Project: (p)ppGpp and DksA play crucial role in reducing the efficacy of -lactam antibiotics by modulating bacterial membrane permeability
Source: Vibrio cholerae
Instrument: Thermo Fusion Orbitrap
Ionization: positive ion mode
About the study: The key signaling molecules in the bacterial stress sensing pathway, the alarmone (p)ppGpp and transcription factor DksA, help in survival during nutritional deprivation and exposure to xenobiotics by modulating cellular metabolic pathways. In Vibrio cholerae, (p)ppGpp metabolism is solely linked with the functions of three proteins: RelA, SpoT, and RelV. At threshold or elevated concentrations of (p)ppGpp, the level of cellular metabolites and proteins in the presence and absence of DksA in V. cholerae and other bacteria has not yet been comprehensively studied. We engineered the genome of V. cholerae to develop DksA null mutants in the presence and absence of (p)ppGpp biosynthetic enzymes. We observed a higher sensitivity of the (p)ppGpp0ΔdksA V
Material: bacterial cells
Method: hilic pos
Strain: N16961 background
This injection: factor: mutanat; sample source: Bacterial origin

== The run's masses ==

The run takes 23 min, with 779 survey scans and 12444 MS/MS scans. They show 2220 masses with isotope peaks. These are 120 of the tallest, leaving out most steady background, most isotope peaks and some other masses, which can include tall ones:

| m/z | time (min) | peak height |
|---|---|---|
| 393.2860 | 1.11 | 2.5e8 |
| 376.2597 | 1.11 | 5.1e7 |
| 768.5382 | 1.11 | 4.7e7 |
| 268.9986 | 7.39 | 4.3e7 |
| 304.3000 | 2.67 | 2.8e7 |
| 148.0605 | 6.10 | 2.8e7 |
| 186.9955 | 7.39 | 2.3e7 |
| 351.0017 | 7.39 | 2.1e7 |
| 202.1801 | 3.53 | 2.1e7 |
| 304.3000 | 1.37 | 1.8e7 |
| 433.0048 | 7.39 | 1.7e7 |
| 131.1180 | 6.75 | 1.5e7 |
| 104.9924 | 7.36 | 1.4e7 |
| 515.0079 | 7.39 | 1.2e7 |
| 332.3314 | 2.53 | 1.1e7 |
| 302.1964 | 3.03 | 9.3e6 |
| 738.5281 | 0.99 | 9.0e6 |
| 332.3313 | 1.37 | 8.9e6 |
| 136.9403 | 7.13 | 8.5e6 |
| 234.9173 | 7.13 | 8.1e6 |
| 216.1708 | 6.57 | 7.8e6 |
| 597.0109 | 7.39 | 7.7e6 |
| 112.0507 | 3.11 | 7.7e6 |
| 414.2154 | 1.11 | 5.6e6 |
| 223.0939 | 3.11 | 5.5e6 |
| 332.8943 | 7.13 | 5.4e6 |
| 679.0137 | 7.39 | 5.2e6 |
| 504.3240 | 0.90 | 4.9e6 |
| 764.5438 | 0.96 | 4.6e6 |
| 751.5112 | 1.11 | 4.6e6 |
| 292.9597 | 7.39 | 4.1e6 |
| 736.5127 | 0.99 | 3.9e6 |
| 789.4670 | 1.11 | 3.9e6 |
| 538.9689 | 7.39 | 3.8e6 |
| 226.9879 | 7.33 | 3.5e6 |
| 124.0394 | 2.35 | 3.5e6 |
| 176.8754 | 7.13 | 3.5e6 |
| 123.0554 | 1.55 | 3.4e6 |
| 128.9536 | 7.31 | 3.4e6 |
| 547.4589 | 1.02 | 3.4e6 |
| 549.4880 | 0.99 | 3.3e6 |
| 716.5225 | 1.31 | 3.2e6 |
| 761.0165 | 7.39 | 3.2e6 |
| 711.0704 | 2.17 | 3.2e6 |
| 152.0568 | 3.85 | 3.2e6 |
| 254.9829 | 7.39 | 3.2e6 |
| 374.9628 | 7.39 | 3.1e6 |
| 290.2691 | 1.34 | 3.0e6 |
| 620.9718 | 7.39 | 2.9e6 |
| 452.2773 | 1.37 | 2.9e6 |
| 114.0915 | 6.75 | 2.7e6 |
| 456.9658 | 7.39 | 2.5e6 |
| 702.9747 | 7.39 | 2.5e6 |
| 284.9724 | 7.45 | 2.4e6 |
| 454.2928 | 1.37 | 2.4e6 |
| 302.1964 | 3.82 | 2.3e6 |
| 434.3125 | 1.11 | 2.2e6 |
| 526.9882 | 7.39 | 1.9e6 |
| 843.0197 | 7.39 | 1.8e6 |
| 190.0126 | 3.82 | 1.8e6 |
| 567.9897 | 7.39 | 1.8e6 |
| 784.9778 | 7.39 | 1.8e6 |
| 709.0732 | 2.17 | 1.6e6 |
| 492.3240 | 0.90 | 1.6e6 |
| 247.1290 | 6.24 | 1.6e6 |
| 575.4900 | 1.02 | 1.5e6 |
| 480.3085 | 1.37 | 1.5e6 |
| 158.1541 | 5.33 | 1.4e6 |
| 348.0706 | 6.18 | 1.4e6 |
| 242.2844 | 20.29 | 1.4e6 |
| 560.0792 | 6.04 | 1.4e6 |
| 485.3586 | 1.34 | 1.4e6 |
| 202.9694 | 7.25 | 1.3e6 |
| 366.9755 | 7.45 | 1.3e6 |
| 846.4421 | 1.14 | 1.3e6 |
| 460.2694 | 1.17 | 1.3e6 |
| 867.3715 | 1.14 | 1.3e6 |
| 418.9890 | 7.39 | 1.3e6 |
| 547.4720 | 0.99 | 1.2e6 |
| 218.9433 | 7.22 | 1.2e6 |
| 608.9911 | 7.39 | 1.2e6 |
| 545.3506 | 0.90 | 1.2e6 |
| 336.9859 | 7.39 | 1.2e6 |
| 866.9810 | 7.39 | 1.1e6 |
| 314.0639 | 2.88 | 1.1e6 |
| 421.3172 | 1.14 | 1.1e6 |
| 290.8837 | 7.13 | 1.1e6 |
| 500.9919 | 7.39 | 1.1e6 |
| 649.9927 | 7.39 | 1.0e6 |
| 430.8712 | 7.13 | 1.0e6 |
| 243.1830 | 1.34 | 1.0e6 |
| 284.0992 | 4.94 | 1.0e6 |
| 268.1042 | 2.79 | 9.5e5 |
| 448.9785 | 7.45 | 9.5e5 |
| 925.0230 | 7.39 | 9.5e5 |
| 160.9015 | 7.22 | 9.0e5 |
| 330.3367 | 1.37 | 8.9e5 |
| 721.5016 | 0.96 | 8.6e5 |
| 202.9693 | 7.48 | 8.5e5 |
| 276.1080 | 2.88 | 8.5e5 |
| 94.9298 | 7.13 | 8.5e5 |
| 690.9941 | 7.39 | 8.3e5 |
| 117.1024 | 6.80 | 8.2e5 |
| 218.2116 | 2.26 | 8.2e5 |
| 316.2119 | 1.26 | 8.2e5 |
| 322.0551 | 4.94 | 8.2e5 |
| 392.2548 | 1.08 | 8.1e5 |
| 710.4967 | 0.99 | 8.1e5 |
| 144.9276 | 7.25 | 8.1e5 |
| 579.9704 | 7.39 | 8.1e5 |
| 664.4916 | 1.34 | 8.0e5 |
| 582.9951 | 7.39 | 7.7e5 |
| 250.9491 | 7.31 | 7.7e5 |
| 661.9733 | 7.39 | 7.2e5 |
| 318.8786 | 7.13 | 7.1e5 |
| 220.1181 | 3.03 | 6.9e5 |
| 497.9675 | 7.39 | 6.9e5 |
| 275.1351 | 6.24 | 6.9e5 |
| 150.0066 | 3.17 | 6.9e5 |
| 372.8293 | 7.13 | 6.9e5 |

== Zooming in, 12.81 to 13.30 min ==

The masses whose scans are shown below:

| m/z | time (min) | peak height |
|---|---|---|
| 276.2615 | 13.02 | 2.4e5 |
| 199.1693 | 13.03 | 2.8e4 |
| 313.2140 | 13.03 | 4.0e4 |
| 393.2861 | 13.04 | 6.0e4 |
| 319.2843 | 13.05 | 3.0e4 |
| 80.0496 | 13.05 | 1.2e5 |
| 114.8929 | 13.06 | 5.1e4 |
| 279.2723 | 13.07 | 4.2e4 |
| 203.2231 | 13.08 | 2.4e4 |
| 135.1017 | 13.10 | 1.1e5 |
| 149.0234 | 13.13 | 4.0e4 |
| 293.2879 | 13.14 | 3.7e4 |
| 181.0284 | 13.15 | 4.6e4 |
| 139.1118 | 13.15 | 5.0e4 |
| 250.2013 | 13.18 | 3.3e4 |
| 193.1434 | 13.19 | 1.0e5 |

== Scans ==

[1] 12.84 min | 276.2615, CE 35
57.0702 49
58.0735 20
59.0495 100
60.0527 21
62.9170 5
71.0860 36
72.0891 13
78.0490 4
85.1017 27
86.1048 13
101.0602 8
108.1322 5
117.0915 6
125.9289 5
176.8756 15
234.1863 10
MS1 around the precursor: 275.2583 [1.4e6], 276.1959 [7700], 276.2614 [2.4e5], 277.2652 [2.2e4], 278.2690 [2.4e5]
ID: Likely formula C16H34O3 ([M+H]+, ion C16H35O3+). What was isolated is the M+1 isotope of that ion.

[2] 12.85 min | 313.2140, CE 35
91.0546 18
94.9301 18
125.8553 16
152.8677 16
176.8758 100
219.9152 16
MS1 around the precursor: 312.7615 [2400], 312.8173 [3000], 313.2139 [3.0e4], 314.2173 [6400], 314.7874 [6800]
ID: The ion is C16H34KO3+. Another ion of the same compound would help confirm this. Some main peaks are unassigned, so the spectrum may be mixed.

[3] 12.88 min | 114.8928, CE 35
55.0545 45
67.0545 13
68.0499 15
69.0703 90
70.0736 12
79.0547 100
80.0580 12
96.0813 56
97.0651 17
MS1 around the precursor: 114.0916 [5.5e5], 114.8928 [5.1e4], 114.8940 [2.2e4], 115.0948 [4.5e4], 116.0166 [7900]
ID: Unknown. The spectrum may be mixed.

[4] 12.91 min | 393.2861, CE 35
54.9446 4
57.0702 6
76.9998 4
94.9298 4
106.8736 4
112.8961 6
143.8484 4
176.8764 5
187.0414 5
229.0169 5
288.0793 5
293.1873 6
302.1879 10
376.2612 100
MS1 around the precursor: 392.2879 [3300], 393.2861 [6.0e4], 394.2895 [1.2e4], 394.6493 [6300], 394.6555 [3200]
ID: Ion formula probably C21H37N4O3+. A better scan would help confirm this.
Assigned peaks: 376.2612 = C21H34N3O3+ (NH3 lost); 302.1879 = C19H26O3+•; 293.1873 = C16H25N2O3+ (C5H12N2 lost); 57.0702 = C4H9+

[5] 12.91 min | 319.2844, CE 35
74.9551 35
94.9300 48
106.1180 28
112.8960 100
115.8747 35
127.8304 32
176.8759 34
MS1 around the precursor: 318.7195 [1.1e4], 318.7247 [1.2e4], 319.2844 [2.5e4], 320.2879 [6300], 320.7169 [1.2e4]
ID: Ion formula probably C18H39O4+. Another ion of the same compound would help confirm this. Some main peaks are unassigned, so the spectrum may be mixed. The spectrum may be mixed.

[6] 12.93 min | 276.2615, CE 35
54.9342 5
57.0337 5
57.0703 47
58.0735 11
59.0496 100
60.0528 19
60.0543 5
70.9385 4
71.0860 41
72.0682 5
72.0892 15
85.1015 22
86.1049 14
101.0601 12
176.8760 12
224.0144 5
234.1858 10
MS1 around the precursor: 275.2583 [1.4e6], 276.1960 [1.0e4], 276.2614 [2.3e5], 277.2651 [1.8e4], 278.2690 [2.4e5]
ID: Likely formula C16H34O3 ([M+H]+, ion C16H35O3+). What was isolated is the M+1 isotope of that ion.

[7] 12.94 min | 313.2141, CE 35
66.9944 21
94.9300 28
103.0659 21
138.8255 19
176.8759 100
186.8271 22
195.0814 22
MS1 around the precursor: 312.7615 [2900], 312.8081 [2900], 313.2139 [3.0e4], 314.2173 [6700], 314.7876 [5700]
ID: The ion is C16H34KO3+. Another ion of the same compound would help confirm this. Some main peaks are unassigned, so the spectrum may be mixed.

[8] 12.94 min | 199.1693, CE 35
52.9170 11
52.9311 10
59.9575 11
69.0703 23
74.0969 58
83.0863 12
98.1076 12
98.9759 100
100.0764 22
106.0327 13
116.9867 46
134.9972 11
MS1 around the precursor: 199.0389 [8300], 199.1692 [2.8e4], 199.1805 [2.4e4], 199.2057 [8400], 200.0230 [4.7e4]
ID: Ion formula probably C12H23O2+. Some main peaks are unassigned, so the spectrum may be mixed. The spectrum may be mixed.

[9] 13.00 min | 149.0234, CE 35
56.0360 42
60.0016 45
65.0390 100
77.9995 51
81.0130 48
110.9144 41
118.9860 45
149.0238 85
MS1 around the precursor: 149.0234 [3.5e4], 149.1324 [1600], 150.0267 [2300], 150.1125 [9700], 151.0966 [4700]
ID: Ion formula probably C8H5O3+. May be an in-source fragment. Some main peaks are unassigned, so the spectrum may be mixed.

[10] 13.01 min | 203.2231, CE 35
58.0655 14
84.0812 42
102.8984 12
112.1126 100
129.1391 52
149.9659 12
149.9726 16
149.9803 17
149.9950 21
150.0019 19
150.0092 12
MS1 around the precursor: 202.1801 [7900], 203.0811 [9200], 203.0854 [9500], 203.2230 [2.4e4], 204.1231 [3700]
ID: The ion is C10H27N4+. A better scan would help confirm this. Some main peaks are unassigned, so the spectrum may be mixed.

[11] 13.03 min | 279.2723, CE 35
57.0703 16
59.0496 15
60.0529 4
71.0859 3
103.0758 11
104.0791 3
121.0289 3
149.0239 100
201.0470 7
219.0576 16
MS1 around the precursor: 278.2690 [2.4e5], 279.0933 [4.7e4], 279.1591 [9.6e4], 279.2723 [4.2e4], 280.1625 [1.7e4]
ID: The ion is C15H36NO3+. What was isolated is the M+1 isotope of that ion. The spectrum may be mixed.

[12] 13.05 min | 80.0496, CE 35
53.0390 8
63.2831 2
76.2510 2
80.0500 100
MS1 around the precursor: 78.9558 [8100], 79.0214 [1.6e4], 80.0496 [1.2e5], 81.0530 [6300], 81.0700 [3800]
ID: The ion is C5H6N+. A better scan would help confirm this.
Assigned peaks: 80.0500 = precursor; 53.0390 = C4H5+ (HCN lost)

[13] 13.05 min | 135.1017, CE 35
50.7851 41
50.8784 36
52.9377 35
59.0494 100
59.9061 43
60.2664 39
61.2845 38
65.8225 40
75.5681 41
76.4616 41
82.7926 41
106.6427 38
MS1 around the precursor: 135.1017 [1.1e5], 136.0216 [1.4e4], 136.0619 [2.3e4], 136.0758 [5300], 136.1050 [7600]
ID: Likely formula C6H14O3 ([M+H]+, ion C6H15O3+). Some main peaks are unassigned, so the spectrum may be mixed.

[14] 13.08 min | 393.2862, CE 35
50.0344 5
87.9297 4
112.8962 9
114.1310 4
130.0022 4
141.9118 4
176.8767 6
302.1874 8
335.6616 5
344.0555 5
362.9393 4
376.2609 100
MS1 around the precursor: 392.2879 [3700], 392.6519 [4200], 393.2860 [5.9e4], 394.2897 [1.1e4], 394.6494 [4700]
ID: Ion formula probably C21H37N4O3+. A better scan would help confirm this.
Assigned peaks: 376.2609 = C21H34N3O3+ (NH3 lost)

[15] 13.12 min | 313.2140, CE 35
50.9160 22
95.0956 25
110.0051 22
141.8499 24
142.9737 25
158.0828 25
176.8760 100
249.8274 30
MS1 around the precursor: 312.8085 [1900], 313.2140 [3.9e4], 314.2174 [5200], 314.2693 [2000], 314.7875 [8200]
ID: The ion is C16H34KO3+. Another ion of the same compound would help confirm this. Some main peaks are unassigned, so the spectrum may be mixed.

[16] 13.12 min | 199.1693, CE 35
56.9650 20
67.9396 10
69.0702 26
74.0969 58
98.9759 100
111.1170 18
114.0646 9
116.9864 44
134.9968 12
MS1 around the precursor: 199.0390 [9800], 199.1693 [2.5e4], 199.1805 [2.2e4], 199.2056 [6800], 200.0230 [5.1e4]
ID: Ion formula probably C12H23O2+. Some main peaks are unassigned, so the spectrum may be mixed. The spectrum may be mixed.

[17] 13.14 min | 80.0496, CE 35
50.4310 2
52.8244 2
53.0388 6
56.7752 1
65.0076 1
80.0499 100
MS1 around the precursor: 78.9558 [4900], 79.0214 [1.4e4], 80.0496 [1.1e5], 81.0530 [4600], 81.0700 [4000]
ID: The ion is C5H6N+. A better scan would help confirm this.
Assigned peaks: 80.0499 = precursor; 53.0388 = C4H5+ (HCN lost)

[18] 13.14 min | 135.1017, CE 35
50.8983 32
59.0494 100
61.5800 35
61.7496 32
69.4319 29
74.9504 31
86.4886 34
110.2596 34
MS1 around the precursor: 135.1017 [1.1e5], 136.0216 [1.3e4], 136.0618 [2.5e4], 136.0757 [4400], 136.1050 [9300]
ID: Likely formula C6H14O3 ([M+H]+, ion C6H15O3+). Some main peaks are unassigned, so the spectrum may be mixed.

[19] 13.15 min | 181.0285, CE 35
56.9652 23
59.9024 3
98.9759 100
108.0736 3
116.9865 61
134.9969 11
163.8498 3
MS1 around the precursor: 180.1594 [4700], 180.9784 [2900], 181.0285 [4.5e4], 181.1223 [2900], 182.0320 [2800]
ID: Likely inorganic or metal-containing ion.

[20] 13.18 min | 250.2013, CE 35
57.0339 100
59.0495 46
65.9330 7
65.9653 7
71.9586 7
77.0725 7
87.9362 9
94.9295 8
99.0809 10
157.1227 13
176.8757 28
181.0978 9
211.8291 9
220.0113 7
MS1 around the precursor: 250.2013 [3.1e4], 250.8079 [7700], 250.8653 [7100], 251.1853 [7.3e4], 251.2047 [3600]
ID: Likely formula C12H24O4 ([M+NH4]+, ion C12H28NO4+). A better scan would help confirm this.
Structure candidates for C12H24O4 [M+NH4]+, most likely first: C=CCOCC(C)OCC(C)OCC(C)O: 31%; 2-[2-(2-prop-2-enoxypropoxy)propoxy]propan-1-ol, C=CCOC(C)COC(C)COC(C)CO: 7%; none of these: 62%
Assigned peaks: 157.1227 = C9H17O2+; 99.0809 = C6H11O+; 59.0495 = C3H7O+ (C9H21NO3 lost); 57.0339 = C3H5O+

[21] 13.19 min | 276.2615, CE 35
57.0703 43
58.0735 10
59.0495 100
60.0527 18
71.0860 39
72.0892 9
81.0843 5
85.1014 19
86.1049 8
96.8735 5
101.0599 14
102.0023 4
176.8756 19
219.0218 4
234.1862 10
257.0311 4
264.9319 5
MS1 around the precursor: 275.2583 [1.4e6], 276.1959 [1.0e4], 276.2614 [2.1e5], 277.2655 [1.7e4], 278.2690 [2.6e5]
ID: Likely formula C16H34O3 ([M+H]+, ion C16H35O3+). What was isolated is the M+1 isotope of that ion.

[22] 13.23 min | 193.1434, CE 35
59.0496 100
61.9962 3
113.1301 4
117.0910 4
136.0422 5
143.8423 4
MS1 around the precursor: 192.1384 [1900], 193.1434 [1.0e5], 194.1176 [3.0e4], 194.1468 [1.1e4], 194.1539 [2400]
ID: Likely formula C9H20O4 ([M+H]+, ion C9H21O4+). Class: Organooxygen compounds.
Structure candidates for C9H20O4 [M+H]+, most likely first: 3-[3-(3-hydroxypropoxy)propoxy]propan-1-ol, OCCCOCCCOCCCO: 25%; CC(CO)OCCCOCCCO (in silico): 7%; 1-[2-(1-hydroxypropoxy)propoxy]propan-1-ol, CCC(O)OCC(C)OC(O)CC: 5%; none of these: 63%
Assigned peaks: 117.0910 = C6H13O2+ (C3H8O2 lost); 59.0496 = C3H7O+ (C6H14O3 lost)

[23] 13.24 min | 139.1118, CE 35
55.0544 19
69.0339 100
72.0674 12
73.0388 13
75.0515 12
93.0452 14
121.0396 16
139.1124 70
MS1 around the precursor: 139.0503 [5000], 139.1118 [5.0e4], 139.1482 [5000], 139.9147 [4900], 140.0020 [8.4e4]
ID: Tentatively Isophorone, CC1=CC(=O)CC(C)(C)C1 or a related isomer (C9H14O, [M+H]+).
Structure candidates for C9H14O [M+H]+, most likely first: Isophorone, CC1=CC(=O)CC(C)(C)C1: 21%; 2-pentylfuran, CCCCCc1ccco1: 5%; none of these: 74%
Assigned peaks: 139.1124 = precursor; 69.0339 = C4H5O+ (C5H10 lost); 55.0544 = C4H7+ (C5H8O lost)

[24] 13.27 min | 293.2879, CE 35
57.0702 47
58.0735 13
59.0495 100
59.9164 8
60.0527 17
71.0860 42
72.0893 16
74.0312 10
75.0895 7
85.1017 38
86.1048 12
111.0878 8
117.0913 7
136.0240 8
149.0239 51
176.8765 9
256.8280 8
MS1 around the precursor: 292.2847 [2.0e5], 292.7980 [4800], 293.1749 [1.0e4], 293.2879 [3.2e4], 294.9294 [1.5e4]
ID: Likely formula C16H34O3 ([M+NH4]+, ion C16H38NO3+). What was isolated is the M+1 isotope of that ion.

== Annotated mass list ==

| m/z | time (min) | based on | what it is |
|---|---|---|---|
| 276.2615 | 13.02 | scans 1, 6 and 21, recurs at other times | perhaps an isotope peak of C16H35O3+ (perhaps background, or a peak's tail) |
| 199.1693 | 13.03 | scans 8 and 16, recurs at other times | tentatively C12H23O2+ (the spectrum may be mixed) (perhaps background, or a peak's tail) |
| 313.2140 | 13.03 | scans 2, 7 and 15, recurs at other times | probably C16H34KO3+ (the spectrum may be mixed) (perhaps background, or a peak's tail) |
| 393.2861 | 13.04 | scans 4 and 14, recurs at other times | tentatively C21H37N4O3+ (perhaps background, or a peak's tail) |
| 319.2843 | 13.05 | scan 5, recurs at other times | tentatively C18H39O4+ (the spectrum may be mixed) (perhaps background, or a peak's tail) |
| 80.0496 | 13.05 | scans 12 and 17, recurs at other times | probably C5H6N+ (perhaps background, or a peak's tail) |
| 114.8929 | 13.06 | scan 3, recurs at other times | unlabelled (perhaps background, or a peak's tail) |
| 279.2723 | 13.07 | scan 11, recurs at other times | perhaps an isotope peak of C15H36NO3+ (perhaps background, or a peak's tail) |
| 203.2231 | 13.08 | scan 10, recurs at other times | probably C10H27N4+ (the spectrum may be mixed) (perhaps background, or a peak's tail) |
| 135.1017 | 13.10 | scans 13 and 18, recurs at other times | probably C6H14O3 [M+H]+ (the spectrum may be mixed) (perhaps background, or a peak's tail) |
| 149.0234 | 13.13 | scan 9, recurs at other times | tentatively C8H5O3+ (the spectrum may be mixed) (perhaps background, or a peak's tail) |
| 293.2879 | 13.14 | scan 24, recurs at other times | perhaps an isotope peak of C16H38NO3+ (perhaps background, or a peak's tail) |
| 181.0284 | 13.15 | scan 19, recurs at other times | probably an inorganic or metal-containing ion (perhaps background, or a peak's tail) |
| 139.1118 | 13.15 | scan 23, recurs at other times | tentatively Isophorone or an isomer, C9H14O [M+H]+ (perhaps background, or a peak's tail) |
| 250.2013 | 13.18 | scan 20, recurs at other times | probably C12H24O4 [M+NH4]+ (perhaps background, or a peak's tail) |
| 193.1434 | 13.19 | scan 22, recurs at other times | probably C9H20O4 [M+H]+ (perhaps background, or a peak's tail) |